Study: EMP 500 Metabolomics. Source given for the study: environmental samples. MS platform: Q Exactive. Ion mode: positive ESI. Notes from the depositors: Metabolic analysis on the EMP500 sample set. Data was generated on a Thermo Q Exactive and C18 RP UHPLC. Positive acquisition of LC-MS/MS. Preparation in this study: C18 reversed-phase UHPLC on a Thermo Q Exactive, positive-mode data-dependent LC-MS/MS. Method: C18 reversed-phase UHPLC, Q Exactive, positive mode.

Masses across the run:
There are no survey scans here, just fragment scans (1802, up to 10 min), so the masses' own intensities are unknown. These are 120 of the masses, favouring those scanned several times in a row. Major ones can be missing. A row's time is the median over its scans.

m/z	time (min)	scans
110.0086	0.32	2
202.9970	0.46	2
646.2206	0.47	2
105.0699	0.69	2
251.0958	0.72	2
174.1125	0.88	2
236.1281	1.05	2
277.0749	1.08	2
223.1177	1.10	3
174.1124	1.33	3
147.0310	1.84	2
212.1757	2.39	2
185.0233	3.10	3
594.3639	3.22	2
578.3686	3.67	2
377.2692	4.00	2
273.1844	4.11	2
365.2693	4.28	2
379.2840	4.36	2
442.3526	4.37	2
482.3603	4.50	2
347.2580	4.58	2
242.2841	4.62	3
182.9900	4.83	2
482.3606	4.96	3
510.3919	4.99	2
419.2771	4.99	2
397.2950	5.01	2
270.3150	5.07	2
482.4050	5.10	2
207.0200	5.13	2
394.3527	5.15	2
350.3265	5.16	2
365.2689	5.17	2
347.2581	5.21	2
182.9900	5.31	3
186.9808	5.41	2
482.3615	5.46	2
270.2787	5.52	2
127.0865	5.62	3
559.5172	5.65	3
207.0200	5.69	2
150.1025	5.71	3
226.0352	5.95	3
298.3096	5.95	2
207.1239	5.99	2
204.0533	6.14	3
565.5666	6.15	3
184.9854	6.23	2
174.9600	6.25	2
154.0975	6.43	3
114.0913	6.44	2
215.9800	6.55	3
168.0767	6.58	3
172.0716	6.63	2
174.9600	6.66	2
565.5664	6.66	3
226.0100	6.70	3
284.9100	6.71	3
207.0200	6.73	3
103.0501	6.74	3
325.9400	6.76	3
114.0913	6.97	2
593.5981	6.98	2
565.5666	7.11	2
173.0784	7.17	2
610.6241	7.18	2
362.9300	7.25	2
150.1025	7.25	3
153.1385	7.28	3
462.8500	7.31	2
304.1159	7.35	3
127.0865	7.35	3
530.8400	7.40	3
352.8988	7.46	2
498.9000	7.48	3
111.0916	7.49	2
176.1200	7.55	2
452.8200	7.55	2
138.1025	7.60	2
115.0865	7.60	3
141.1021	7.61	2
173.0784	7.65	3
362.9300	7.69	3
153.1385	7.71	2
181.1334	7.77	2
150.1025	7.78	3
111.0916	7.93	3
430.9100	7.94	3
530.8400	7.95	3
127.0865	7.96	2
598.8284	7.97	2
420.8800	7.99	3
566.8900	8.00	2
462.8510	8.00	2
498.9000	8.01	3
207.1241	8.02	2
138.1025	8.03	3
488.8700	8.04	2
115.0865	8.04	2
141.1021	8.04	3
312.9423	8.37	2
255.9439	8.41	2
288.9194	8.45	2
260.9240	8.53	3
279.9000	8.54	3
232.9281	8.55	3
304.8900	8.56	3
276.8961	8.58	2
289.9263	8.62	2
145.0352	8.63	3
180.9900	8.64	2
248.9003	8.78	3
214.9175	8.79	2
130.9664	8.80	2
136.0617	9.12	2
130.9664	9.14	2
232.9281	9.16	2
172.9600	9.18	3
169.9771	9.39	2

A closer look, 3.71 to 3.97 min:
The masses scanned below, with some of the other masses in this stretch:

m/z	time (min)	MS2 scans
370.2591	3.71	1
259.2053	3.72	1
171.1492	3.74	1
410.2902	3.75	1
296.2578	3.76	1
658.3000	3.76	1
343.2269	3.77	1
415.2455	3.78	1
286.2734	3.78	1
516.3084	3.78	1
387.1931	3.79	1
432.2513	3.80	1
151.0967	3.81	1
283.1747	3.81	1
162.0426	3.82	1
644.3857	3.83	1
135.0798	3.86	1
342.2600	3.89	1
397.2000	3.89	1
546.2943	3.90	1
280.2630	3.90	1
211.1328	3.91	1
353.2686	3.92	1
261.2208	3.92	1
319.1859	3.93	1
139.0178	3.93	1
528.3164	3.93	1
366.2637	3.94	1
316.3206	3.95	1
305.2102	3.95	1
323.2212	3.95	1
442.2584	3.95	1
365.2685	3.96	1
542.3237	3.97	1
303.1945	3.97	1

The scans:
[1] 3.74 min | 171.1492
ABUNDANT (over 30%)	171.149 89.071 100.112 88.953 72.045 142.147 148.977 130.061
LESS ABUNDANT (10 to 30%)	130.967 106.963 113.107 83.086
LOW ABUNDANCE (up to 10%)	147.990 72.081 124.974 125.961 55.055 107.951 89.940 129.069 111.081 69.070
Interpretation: Likely formula C9H18N2O ([M+H]+, ion C9H19N2O+).
Chance of each structure for C9H18N2O [M+H]+:
- 0.33 3-Cyclohexyl-1,1-dimethylurea, CN(C)C(=O)NC1CCCCC1
- 0.04 1-Cyclohexyl-3-ethylurea, CCNC(=O)NC1CCCCC1
- 0.63 none of these
Peak assignments:
- m/z 171.149 C9H19N2O+ precursor
- m/z 113.107 C6H13N2+ (loss of C3H6O)
- m/z 100.112 C6H14N+ (loss of C3H5NO)
- m/z 89.071 C3H9N2O+ (loss of C6H10)
- m/z 83.086 C6H11+ (loss of C3H8N2O)
- m/z 72.081 C4H10N+ (loss of C5H9NO)
- m/z 72.045 C3H6NO+ (loss of C6H13N)
- m/z 55.055 C4H7+

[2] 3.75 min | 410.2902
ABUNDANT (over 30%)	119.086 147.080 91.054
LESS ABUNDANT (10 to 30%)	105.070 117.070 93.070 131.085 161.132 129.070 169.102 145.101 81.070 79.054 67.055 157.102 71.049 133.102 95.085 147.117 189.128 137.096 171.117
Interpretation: Likely formula C23H36O5 ([M+NH4]+, ion C23H40NO5+).
Peak assignments:
- m/z 189.128 C13H17O+
- m/z 171.117 C13H15+
- m/z 169.102 C13H13+
- m/z 161.132 C12H17+
- m/z 157.102 C12H13+
- m/z 147.117 C11H15+
- m/z 147.080 C10H11O+
- m/z 145.101 C11H13+
- m/z 137.096 C9H13O+
- m/z 133.102 C10H13+
- m/z 131.085 C10H11+
- m/z 129.070 C10H9+
- m/z 119.086 C9H11+
- m/z 117.070 C9H9+
- m/z 105.070 C8H9+
- m/z 95.085 C7H11+
- m/z 93.070 C7H9+
- m/z 91.054 C7H7+
- m/z 81.070 C6H9+
- m/z 79.054 C6H7+
- m/z 71.049 C4H7O+
- m/z 67.055 C5H7+

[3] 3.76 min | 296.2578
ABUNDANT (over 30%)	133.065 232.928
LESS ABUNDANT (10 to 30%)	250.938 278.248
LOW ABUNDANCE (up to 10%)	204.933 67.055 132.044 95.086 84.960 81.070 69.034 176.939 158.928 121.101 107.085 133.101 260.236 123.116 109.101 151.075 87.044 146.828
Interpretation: Best ion formula, uncertain: C18H34NO2+.
Peak assignments:
- m/z 278.248 C18H32NO+ (loss of H2O)
- m/z 133.065 C9H9O+
- m/z 95.086 C7H11+
- m/z 67.055 C5H7+

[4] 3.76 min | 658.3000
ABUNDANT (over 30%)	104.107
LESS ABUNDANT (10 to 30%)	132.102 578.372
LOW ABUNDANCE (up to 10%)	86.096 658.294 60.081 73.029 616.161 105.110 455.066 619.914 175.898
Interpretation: Formula candidates: C38H44NO9+, score 0.37. Fragments with one fitting formula: 104.107 C5H14NO+, 86.096 C5H12N+.

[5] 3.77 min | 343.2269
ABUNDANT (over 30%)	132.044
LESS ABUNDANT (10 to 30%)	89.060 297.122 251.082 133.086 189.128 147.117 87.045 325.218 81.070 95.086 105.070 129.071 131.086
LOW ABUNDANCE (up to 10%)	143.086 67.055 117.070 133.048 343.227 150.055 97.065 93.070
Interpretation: Best ion formula, uncertain: C22H31O3+.
Chance of each structure:
- 0.18 Trimegestone, CC(O)C(=O)C1(C)CCC2C3CCC4=CC(=O)CCC4=C3CCC21C as [M+H]+
- 0.07 Iloprost, CC#CCC(C)C(O)C=CC1C(O)CC2CC(=CCCCC(=O)O)CC21 as [M+H-H2O]+
- 0.75 none of these
Peak assignments:
- m/z 343.227 C22H31O3+ precursor
- m/z 325.218 C22H29O2+ (loss of H2O)
- m/z 189.128 C13H17O+
- m/z 147.117 C11H15+
- m/z 143.086 C11H11+
- m/z 131.086 C10H11+
- m/z 129.071 C10H9+
- m/z 117.070 C9H9+
- m/z 105.070 C8H9+
- m/z 97.065 C6H9O+
- m/z 95.086 C7H11+
- m/z 93.070 C7H9+
- m/z 87.045 C4H7O2+
- m/z 81.070 C6H9+
- m/z 67.055 C5H7+

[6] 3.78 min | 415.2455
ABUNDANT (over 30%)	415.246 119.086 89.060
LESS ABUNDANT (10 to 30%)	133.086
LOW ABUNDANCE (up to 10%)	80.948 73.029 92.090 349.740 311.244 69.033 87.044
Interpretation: Comes out with scan 2, and the two masses fit one molecule, C23H36O5, as [M+NH4]+ there and [M+Na]+ here. So this ion is probably C23H36NaO5+.
Peak assignments:
- m/z 415.246 C23H36NaO5+ precursor
- m/z 119.086 C9H11+
- m/z 87.044 C4H7O2+
- m/z 73.029 C3H5O2+
- m/z 69.033 C4H5O+

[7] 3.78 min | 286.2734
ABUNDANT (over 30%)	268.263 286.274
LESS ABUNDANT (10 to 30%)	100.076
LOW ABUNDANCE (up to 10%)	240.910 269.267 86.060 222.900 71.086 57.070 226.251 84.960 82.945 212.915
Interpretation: Likely formula C17H35NO2 ([M+H]+, ion C17H36NO2+).
Peak assignments:
- m/z 286.274 C17H36NO2+ precursor
- m/z 268.263 C17H34NO+ (loss of H2O)
- m/z 100.076 C5H10NO+
- m/z 86.060 C4H8NO+

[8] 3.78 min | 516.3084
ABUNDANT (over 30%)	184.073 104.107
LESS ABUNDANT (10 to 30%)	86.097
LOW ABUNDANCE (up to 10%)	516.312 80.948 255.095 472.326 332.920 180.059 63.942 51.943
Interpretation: Lipid: LPC 18:4 (C26H46NO7P, [M+H]+).
Peak assignments:
- m/z 516.312 C26H47NO7P+ precursor
- m/z 184.073 C5H15NO4P+
- m/z 104.107 C5H14NO+
- m/z 86.097 C5H12N+

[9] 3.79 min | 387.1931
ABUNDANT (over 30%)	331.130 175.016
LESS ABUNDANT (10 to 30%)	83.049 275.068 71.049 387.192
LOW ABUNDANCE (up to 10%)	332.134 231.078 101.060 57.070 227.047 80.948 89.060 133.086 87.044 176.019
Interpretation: Best ion formula, uncertain: C21H27N2O5+.
Peak assignments:
- m/z 387.192 C21H27N2O5+ precursor
- m/z 331.130 C17H19N2O5+ (loss of C4H8)
- m/z 275.068 C13H11N2O5+
- m/z 101.060 C5H9O2+
- m/z 83.049 C5H7O+
- m/z 71.049 C4H7O+
- m/z 57.070 C4H9+

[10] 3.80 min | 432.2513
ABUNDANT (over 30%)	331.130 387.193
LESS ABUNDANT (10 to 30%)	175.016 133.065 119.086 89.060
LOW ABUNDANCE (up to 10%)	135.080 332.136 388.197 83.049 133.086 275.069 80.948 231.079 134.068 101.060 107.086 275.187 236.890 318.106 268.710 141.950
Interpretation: Mass differences fit C2H7N to 387.193. Fragments with one fitting formula: 119.086 C9H11+, 89.060 C4H9O2+, 83.049 C5H7O+.

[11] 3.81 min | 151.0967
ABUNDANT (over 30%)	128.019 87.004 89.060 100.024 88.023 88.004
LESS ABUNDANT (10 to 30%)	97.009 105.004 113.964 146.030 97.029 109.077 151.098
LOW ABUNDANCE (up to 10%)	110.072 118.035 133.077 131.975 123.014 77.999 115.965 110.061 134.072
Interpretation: Composition C6H15O4+; not identified further. Some main peaks are unassigned, so the spectrum may be mixed.

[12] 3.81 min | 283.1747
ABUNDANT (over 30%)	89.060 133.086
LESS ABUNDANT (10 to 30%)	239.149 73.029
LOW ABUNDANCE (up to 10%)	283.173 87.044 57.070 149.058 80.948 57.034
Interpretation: [M+H]+ of C12H26O7; best candidate, uncertain: Hexaethylene glycol, OCCOCCOCCOCCOCCOCCO.
Chance of each structure for C12H26O7 [M+H]+:
- 0.60 Hexaethylene glycol, OCCOCCOCCOCCOCCOCCO
- 0.40 none of these
Peak assignments:
- m/z 283.173 C12H27O7+ precursor
- m/z 239.149 C10H23O6+ (loss of C2H4O)
- m/z 133.086 C6H13O3+
- m/z 89.060 C4H9O2+
- m/z 73.029 C3H5O2+

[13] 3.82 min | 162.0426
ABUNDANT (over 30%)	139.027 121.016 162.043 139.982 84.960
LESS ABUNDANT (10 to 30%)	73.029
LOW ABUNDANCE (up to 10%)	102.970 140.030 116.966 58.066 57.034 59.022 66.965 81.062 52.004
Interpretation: Fragments with one fitting formula: 58.066 C3H8N+, 57.034 C3H5O+.

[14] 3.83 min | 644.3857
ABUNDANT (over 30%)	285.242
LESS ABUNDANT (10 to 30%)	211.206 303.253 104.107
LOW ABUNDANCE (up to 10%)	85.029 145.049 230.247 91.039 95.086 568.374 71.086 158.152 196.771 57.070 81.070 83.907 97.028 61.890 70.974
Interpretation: Composition C29H58NO14+; not identified further. Likely class: Glycerolipids.
Peak assignments:
- m/z 303.253 C17H35O4+
- m/z 285.242 C17H33O3+
- m/z 230.247 C14H32NO+
- m/z 211.206 C14H27O+
- m/z 145.049 C6H9O4+
- m/z 97.028 C5H5O2+
- m/z 95.086 C7H11+
- m/z 91.039 C3H7O3+
- m/z 85.029 C4H5O2+
- m/z 81.070 C6H9+
- m/z 71.086 C5H11+
- m/z 57.070 C4H9+

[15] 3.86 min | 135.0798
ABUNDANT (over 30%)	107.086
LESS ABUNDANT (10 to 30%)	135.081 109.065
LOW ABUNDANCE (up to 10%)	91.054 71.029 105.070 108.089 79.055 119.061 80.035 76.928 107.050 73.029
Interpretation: Likely formula C9H10O ([M+H]+, ion C9H11O+). Likely class: Benzene and substituted derivatives.
Chance of each structure for C9H10O [M+H]+:
- 0.15 3,4-Dimethylbenzaldehyde, Cc1ccc(C=O)cc1C
- 0.07 2,4-Dimethylbenzaldehyde, Cc1ccc(C=O)c(C)c1
- 0.04 3,5-Dimethylbenzaldehyde, Cc1cc(C)cc(C=O)c1
- 0.74 none of these
Peak assignments:
- m/z 135.081 C9H11O+ precursor
- m/z 109.065 C7H9O+ (loss of C2H2)
- m/z 107.086 C8H11+ (loss of CO)
- m/z 105.070 C8H9+ (loss of CH2O)
- m/z 91.054 C7H7+ (loss of C2H4O)

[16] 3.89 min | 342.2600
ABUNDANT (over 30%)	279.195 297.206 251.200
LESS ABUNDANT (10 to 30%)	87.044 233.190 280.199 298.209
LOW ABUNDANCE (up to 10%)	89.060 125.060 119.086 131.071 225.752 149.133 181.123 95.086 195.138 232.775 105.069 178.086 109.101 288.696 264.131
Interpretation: Fragments with one fitting formula: 89.060 C4H9O2+, 87.044 C4H7O2+.

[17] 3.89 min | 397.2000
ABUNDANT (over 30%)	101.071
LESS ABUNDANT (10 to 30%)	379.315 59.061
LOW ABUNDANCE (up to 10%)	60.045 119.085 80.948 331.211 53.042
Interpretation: Composition C24H29O5+; not identified further. This scan alone may not settle the call. Some main peaks are unassigned, so the spectrum may be mixed.

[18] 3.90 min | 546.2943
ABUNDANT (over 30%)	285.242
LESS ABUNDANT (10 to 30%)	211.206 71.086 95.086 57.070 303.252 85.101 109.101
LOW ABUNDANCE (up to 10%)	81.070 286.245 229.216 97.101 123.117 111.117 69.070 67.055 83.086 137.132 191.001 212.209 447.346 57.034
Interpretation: Tentatively the lipid SQMG 14:0 (C23H44O11S, [M+NH4]+).
Peak assignments:
- m/z 303.252 C17H35O4+
- m/z 285.242 C17H33O3+
- m/z 229.216 C14H29O2+
- m/z 211.206 C14H27O+
- m/z 123.117 C9H15+
- m/z 111.117 C8H15+
- m/z 109.101 C8H13+
- m/z 97.101 C7H13+
- m/z 95.086 C7H11+
- m/z 85.101 C6H13+
- m/z 81.070 C6H9+
- m/z 71.086 C5H11+
- m/z 69.070 C5H9+
- m/z 67.055 C5H7+
- m/z 57.070 C4H9+

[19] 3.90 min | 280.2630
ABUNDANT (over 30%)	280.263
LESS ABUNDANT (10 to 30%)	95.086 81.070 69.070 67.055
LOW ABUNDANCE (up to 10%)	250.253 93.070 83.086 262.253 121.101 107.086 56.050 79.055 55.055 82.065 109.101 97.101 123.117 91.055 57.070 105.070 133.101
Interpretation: Composition C18H34NO+; not identified further.
Peak assignments:
- m/z 280.263 C18H34NO+ precursor
- m/z 262.253 C18H32N+ (loss of H2O)
- m/z 250.253 C17H32N+ (loss of CH2O)
- m/z 133.101 C10H13+
- m/z 123.117 C9H15+
- m/z 121.101 C9H13+
- m/z 109.101 C8H13+
- m/z 107.086 C8H11+
- m/z 105.070 C8H9+
- m/z 97.101 C7H13+
- m/z 95.086 C7H11+
- m/z 93.070 C7H9+
- m/z 91.055 C7H7+
- m/z 83.086 C6H11+
- m/z 82.065 C5H8N+
- m/z 81.070 C6H9+
- m/z 79.055 C6H7+
- m/z 69.070 C5H9+
- m/z 67.055 C5H7+
- m/z 57.070 C4H9+
- m/z 56.050 C3H6N+
- m/z 55.055 C4H7+

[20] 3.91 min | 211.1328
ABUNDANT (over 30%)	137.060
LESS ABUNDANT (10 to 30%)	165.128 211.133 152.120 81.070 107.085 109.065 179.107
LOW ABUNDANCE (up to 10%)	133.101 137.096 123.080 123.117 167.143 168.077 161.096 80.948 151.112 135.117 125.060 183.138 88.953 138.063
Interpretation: Likely formula C12H18O3 ([M+H]+, ion C12H19O3+).
Chance of each structure for C12H18O3 [M+H]+:
- 0.07 Vanillyl butyl ether, CCCCOCc1ccc(O)c(OC)c1
- 0.03 methyl 2-butyl-4,5-dimethylfuran-3-carboxylate, CCCCc1oc(C)c(C)c1C(=O)OC
- 0.90 none of these
Peak assignments:
- m/z 211.133 C12H19O3+ precursor
- m/z 183.138 C11H19O2+ (loss of CO)
- m/z 179.107 C11H15O2+ (loss of CH4O)
- m/z 167.143 C11H19O+ (loss of CO2)
- m/z 165.128 C11H17O+ (loss of CH2O2)
- m/z 161.096 C11H13O+
- m/z 151.112 C10H15O+ (loss of C2H4O2)
- m/z 137.096 C9H13O+ (loss of C3H6O2)
- m/z 137.060 C8H9O2+ (loss of C4H10O)
- m/z 135.117 C10H15+ (loss of C2H4O3)
- m/z 133.101 C10H13+ (loss of C2H6O3)
- m/z 125.060 C7H9O2+ (loss of C5H10O)
- m/z 123.117 C9H15+ (loss of C3H4O3)
- m/z 123.080 C8H11O+ (loss of C4H8O2)
- m/z 109.065 C7H9O+
- m/z 107.085 C8H11+
- m/z 81.070 C6H9+

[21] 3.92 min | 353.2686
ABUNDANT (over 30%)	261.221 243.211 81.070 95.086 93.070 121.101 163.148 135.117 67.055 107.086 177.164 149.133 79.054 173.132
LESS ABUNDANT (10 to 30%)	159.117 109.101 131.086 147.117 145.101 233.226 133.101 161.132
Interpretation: Tentatively the lipid MG 18:3 (C21H36O4, [M+H]+).
Peak assignments:
- m/z 261.221 C18H29O+ (loss of C3H8O3)
- m/z 243.211 C18H27+
- m/z 233.226 C17H29+
- m/z 177.164 C13H21+
- m/z 173.132 C13H17+
- m/z 163.148 C12H19+
- m/z 161.132 C12H17+
- m/z 159.117 C12H15+
- m/z 149.133 C11H17+
- m/z 147.117 C11H15+
- m/z 145.101 C11H13+
- m/z 135.117 C10H15+
- m/z 133.101 C10H13+
- m/z 131.086 C10H11+
- m/z 121.101 C9H13+
- m/z 109.101 C8H13+
- m/z 107.086 C8H11+
- m/z 95.086 C7H11+
- m/z 93.070 C7H9+
- m/z 81.070 C6H9+
- m/z 79.054 C6H7+
- m/z 67.055 C5H7+

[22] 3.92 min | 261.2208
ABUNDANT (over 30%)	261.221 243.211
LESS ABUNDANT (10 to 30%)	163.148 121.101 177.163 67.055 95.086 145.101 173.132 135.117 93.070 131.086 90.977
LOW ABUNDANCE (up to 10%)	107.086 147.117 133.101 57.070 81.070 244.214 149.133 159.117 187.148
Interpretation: Composition C18H29O+; not identified further.
Peak assignments:
- m/z 261.221 C18H29O+ precursor
- m/z 243.211 C18H27+ (loss of H2O)
- m/z 187.148 C14H19+ (loss of C4H10O)
- m/z 177.163 C13H21+ (loss of C5H8O)
- m/z 173.132 C13H17+ (loss of C5H12O)
- m/z 163.148 C12H19+ (loss of C6H10O)
- m/z 159.117 C12H15+
- m/z 149.133 C11H17+
- m/z 147.117 C11H15+
- m/z 145.101 C11H13+
- m/z 135.117 C10H15+
- m/z 133.101 C10H13+
- m/z 131.086 C10H11+
- m/z 121.101 C9H13+
- m/z 107.086 C8H11+
- m/z 95.086 C7H11+
- m/z 93.070 C7H9+
- m/z 81.070 C6H9+
- m/z 67.055 C5H7+
- m/z 57.070 C4H9+

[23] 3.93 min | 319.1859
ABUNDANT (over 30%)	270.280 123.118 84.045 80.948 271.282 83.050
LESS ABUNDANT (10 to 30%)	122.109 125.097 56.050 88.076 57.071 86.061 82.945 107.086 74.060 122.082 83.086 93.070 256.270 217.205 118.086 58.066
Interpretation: Fragments with one fitting formula: 125.097 C8H13O+, 123.118 C9H15+, 122.082 C4H12NO3+, 118.086 C5H12NO2+, 107.086 C8H11+, 93.070 C7H9+, 88.076 C4H10NO+, 86.061 C4H8NO+, 84.045 C4H6NO+, 83.086 C6H11+, 83.050 C5H7O+, 74.060 C3H8NO+, 58.066 C3H8N+, 57.071 C4H9+, 56.050 C3H6N+.

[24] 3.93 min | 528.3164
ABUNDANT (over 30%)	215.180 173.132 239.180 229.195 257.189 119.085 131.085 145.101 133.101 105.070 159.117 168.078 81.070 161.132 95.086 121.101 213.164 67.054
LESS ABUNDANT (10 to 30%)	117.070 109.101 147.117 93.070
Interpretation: Best ion formula, uncertain: C27H46NO9+.
Peak assignments:
- m/z 257.189 C18H25O+
- m/z 239.180 C18H23+
- m/z 229.195 C17H25+
- m/z 215.180 C16H23+
- m/z 213.164 C16H21+
- m/z 173.132 C13H17+
- m/z 168.078 C9H12O3+•
- m/z 161.132 C12H17+
- m/z 159.117 C12H15+
- m/z 147.117 C11H15+
- m/z 145.101 C11H13+
- m/z 133.101 C10H13+
- m/z 131.085 C10H11+
- m/z 121.101 C9H13+
- m/z 119.085 C9H11+
- m/z 117.070 C9H9+
- m/z 109.101 C8H13+
- m/z 105.070 C8H9+
- m/z 95.086 C7H11+
- m/z 93.070 C7H9+
- m/z 81.070 C6H9+
- m/z 67.054 C5H7+

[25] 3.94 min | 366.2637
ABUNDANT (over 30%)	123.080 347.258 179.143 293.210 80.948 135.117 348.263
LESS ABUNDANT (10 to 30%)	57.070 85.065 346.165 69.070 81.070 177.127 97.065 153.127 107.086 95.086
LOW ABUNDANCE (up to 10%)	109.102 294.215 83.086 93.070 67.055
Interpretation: Best ion formula, uncertain: C21H36NO4+.
Peak assignments:
- m/z 293.210 C18H29O3+ (loss of C3H7NO)
- m/z 179.143 C12H19O+
- m/z 177.127 C12H17O+
- m/z 153.127 C10H17O+
- m/z 135.117 C10H15+
- m/z 123.080 C8H11O+
- m/z 109.102 C8H13+
- m/z 107.086 C8H11+
- m/z 97.065 C6H9O+
- m/z 95.086 C7H11+
- m/z 93.070 C7H9+
- m/z 85.065 C5H9O+
- m/z 83.086 C6H11+
- m/z 81.070 C6H9+
- m/z 69.070 C5H9+
- m/z 67.055 C5H7+
- m/z 57.070 C4H9+

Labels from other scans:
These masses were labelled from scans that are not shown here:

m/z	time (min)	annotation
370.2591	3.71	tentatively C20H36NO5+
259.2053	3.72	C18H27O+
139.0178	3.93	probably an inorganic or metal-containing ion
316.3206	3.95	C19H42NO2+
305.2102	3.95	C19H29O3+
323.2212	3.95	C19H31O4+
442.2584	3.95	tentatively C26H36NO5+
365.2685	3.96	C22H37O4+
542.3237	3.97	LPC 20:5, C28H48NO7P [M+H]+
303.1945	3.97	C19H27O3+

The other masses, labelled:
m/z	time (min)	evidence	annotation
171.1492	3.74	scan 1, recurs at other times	probably C9H18N2O [M+H]+ (perhaps background, or a peak's tail)
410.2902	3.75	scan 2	probably C23H36O5 [M+NH4]+
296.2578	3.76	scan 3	tentatively C18H34NO2+
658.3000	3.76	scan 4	unknown
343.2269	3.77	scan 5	tentatively C22H31O3+
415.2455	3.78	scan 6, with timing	probably [M+Na]+ of the molecule that gives 410.2902 (C23H36O5)
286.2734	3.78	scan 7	probably C17H35NO2 [M+H]+
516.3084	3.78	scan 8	LPC 18:4, C26H46NO7P [M+H]+
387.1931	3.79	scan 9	tentatively C21H27N2O5+
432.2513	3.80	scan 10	unknown
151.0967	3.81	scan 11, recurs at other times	probably C6H15O4+ (the spectrum may be mixed) (perhaps background, or a peak's tail)
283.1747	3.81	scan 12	tentatively Hexaethylene glycol, C12H26O7 [M+H]+, usually a lab contaminant
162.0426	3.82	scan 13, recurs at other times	unknown (perhaps background, or a peak's tail)
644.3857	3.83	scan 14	C29H58NO14+
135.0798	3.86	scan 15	probably C9H10O [M+H]+
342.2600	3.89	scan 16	unknown
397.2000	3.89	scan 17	probably C24H29O5+ (the spectrum may be mixed)
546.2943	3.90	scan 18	tentatively SQMG 14:0, C23H44O11S [M+NH4]+
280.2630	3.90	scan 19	C18H34NO+
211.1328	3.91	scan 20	probably C12H18O3 [M+H]+
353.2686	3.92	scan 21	tentatively MG 18:3, C21H36O4 [M+H]+
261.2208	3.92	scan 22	C18H29O+
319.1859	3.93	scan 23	unknown
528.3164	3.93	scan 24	tentatively C27H46NO9+
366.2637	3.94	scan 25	tentatively C21H36NO4+

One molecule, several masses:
- At 3.75 min, 2 masses probably come from one molecule, C23H36O5: 410.2902 [M+NH4]+ and 415.2455 [M+Na]+.